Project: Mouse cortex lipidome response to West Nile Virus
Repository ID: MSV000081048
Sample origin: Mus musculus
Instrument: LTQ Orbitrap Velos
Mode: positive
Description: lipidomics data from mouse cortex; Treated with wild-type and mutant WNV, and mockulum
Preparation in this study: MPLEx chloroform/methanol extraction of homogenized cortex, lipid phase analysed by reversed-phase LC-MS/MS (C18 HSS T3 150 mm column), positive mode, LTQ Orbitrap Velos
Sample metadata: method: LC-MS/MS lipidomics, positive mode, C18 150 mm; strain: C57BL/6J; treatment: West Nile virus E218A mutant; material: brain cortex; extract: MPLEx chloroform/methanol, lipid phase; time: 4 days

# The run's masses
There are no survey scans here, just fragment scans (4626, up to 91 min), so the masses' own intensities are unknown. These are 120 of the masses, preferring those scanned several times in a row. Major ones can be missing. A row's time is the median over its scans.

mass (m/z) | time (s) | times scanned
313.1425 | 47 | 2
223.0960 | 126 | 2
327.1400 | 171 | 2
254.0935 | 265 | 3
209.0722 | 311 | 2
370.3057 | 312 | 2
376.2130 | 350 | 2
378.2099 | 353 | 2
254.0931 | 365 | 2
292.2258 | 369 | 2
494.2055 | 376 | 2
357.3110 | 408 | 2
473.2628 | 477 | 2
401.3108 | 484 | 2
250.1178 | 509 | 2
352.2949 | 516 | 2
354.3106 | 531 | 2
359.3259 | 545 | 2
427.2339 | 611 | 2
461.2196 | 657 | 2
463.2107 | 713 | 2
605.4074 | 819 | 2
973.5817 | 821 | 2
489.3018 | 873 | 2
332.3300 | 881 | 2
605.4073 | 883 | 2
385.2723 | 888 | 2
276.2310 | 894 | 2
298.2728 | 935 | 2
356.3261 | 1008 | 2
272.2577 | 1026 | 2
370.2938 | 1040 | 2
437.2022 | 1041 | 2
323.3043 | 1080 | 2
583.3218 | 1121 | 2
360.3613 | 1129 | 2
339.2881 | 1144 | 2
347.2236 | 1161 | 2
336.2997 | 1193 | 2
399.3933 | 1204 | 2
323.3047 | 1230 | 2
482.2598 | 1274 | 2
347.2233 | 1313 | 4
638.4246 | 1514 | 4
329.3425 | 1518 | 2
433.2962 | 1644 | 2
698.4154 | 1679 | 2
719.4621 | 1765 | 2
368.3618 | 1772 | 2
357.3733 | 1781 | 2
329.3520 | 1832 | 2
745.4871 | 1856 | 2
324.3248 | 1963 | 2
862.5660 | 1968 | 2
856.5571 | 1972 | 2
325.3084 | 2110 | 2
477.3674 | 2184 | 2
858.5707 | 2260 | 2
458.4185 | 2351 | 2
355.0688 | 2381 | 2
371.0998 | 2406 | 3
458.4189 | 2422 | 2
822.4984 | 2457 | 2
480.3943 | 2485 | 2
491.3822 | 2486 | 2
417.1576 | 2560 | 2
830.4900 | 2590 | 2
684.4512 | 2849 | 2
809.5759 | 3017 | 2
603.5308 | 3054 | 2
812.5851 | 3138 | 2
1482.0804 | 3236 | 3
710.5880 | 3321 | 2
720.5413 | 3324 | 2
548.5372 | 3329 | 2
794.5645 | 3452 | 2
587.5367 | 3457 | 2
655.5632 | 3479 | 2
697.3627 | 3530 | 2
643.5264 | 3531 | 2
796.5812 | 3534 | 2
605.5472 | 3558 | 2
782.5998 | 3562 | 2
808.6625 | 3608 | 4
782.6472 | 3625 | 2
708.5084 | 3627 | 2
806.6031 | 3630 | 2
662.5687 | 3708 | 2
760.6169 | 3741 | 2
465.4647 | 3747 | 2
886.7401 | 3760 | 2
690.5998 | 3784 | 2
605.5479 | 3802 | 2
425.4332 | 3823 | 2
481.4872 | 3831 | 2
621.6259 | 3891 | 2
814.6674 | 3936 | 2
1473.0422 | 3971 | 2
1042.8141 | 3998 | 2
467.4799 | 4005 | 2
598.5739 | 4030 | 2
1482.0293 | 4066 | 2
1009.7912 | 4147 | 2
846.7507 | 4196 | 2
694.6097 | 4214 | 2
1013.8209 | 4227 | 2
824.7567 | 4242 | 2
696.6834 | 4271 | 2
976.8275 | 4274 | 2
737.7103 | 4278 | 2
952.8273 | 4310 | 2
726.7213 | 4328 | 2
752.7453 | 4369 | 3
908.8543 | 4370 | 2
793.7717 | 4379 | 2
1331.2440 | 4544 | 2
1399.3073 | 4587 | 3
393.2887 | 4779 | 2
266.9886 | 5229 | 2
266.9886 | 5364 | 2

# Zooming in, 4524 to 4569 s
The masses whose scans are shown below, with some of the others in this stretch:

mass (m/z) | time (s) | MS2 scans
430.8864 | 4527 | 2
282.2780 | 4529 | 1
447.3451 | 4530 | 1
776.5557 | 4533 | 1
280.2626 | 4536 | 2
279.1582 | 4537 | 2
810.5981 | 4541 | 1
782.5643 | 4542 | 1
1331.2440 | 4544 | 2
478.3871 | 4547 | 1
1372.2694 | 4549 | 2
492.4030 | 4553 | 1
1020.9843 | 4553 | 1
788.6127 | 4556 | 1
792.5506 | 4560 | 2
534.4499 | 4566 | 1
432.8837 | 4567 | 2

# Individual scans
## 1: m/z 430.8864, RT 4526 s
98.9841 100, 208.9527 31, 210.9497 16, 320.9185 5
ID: Reads as inorganic or metal-containing ion. Confidence 0.80.

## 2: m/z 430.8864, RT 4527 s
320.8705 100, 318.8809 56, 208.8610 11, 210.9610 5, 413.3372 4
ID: Reads as inorganic or metal-containing ion. This scan alone may not settle the call. Confidence 0.78.

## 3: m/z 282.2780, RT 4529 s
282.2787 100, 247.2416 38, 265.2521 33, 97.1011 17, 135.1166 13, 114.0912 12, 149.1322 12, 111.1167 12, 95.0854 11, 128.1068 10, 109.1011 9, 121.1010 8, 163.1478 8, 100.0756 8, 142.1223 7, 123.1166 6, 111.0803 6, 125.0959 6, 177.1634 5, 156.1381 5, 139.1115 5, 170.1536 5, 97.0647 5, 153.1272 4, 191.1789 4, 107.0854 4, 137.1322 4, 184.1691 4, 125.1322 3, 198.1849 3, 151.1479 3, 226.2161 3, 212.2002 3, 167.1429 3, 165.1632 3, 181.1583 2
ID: A weak lead: FA 18:1 amide, C18H35NO, [M+H]+. Confidence 0.53.
Peaks:
  282.2787 C18H36NO+ precursor
  265.2521 C18H33O+ (NH3 lost)
  247.2416 C18H31+ (H2O + NH3 lost)
  226.2161 C14H28NO+ (C4H8 lost)
  212.2002 C13H26NO+ (C5H10 lost)
  198.1849 C12H24NO+ (C6H12 lost)
  184.1691 C11H22NO+ (C7H14 lost)
  181.1583 C12H21O+ (C6H15N lost)
  170.1536 C10H20NO+ (C8H16 lost)
  167.1429 C11H19O+ (C7H17N lost)
  165.1632 C12H21+ (C6H15NO lost)
  156.1381 C9H18NO+ (C9H18 lost)
  153.1272 C10H17O+ (C8H19N lost)
  151.1479 C11H19+ (C7H17NO lost)
  149.1322 C11H17+
  142.1223 C8H16NO+ (C10H20 lost)
  139.1115 C9H15O+ (C9H21N lost)
  137.1322 C10H17+ (C8H19NO lost)
  135.1166 C10H15+
  128.1068 C7H14NO+ (C11H22 lost)
  125.1322 C9H17+ (C9H19NO lost)
  125.0959 C8H13O+ (C10H23N lost)
  123.1166 C9H15+ (C9H21NO lost)
  121.1010 C9H13+
  114.0912 C6H12NO+ (C12H24 lost)
  111.1167 C8H15+ (C10H21NO lost)
  111.0803 C7H11O+ (C11H25N lost)
  109.1011 C8H13+ (C10H23NO lost)
  107.0854 C8H11+
  100.0756 C5H10NO+ (C13H26 lost)
  97.1011 C7H13+ (C11H23NO lost)
  97.0647 C6H9O+ (C12H27N lost)
  95.0854 C7H11+ (C11H25NO lost)

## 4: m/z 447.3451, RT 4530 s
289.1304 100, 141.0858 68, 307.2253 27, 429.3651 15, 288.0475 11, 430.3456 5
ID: Tentative composition C28H47O4+. Some main peaks are unassigned, so the spectrum may be mixed.

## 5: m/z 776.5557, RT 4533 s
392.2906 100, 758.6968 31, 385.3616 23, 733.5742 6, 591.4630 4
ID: A weak lead: PE 40:5, C45H80NO8P, [M+H-H2O]+. This scan alone may not settle the call. Confidence 0.67.
Peaks:
  392.2906 C20H43NO4P+

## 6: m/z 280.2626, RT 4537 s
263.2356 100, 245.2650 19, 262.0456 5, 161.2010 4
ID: Ion formula C18H34NO+; adduct and structure open. This scan alone may not settle the call. Confidence 0.98.
Peaks:
  263.2356 C18H31O+ (NH3 lost)

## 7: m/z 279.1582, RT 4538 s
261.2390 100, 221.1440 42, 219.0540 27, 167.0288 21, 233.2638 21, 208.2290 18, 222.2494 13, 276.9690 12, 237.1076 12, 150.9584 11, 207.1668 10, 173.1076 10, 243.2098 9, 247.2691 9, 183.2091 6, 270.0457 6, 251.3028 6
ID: Ion formula C16H23O4+; adduct and structure open. This scan alone may not settle the call. Some main peaks are unassigned, so the spectrum may be mixed.

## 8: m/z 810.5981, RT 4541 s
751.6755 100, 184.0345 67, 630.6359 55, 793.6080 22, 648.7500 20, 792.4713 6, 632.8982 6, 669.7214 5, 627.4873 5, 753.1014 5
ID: Tentative composition C46H85NO8P+.

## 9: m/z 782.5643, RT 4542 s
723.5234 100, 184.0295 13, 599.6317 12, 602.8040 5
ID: Tentative composition C42H82NNaO8P+. This scan alone may not settle the call.

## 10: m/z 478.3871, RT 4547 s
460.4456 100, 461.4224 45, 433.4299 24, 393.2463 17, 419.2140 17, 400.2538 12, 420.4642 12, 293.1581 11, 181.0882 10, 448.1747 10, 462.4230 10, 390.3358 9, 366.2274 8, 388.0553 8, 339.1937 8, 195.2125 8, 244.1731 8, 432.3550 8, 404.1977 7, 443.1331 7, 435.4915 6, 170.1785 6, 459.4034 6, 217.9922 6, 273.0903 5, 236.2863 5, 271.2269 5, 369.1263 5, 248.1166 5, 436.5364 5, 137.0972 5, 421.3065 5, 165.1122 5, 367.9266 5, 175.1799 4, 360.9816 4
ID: Tentative composition C29H52NO4+. Some main peaks are unassigned, so the spectrum may be mixed.

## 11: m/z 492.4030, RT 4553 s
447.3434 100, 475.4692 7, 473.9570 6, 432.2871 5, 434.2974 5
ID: Tentative composition C30H54NO4+. This scan alone may not settle the call.

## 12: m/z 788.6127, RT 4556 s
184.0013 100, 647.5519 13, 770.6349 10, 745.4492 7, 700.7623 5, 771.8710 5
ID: Tentative composition C44H87NO8P+.

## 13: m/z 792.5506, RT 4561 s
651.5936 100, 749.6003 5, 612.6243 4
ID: Tentative composition C45H79NO8P+. Confidence 0.51.

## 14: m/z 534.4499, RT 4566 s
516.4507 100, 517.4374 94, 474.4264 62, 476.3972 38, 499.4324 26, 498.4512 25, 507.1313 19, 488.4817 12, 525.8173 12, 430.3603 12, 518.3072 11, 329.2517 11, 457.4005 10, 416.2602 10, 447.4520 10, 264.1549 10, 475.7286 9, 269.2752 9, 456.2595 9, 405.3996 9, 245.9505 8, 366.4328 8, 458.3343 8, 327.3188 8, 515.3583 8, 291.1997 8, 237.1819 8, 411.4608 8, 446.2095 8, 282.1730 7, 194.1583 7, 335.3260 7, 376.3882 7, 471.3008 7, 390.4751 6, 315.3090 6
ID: Tentative composition C33H60NO4+. This scan alone may not settle the call.

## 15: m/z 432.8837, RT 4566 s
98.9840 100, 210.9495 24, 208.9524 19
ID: Reads as inorganic or metal-containing ion. Confidence 0.80.

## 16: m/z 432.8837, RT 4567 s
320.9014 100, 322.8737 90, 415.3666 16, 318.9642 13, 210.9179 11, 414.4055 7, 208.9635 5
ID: Reads as inorganic or metal-containing ion. This scan alone may not settle the call. Confidence 0.78.

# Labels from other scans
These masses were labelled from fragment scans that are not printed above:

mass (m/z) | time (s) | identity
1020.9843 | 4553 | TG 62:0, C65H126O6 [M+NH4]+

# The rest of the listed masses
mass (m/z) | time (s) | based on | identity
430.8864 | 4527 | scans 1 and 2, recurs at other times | probably an inorganic or metal-containing ion (perhaps background, or a peak's tail)
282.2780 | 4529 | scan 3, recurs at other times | tentatively FA 18:1 amide, C18H35NO [M+H]+, usually a lab contaminant (perhaps background, or a peak's tail)
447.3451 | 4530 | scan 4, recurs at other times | tentatively C28H47O4+ (the spectrum may be mixed) (perhaps background, or a peak's tail)
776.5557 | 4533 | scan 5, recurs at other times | tentatively PE 40:5, C45H80NO8P [M+H-H2O]+ (perhaps background, or a peak's tail)
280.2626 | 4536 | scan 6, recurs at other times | probably C18H34NO+ (perhaps background, or a peak's tail)
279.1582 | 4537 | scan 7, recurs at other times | probably C16H23O4+ (the spectrum may be mixed) (perhaps background, or a peak's tail)
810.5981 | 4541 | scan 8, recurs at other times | tentatively C46H85NO8P+ (perhaps background, or a peak's tail)
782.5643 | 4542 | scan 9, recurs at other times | tentatively C42H82NNaO8P+ (perhaps background, or a peak's tail)
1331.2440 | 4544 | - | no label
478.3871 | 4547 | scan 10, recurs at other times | tentatively C29H52NO4+ (the spectrum may be mixed) (perhaps background, or a peak's tail)
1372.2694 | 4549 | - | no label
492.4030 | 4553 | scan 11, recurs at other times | tentatively C30H54NO4+ (perhaps background, or a peak's tail)
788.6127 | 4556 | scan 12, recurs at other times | tentatively C44H87NO8P+ (perhaps background, or a peak's tail)
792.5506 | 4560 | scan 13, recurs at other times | tentatively C45H79NO8P+ (perhaps background, or a peak's tail)
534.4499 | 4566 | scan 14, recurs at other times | tentatively C33H60NO4+ (perhaps background, or a peak's tail)
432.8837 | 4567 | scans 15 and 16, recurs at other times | probably an inorganic or metal-containing ion (perhaps background, or a peak's tail)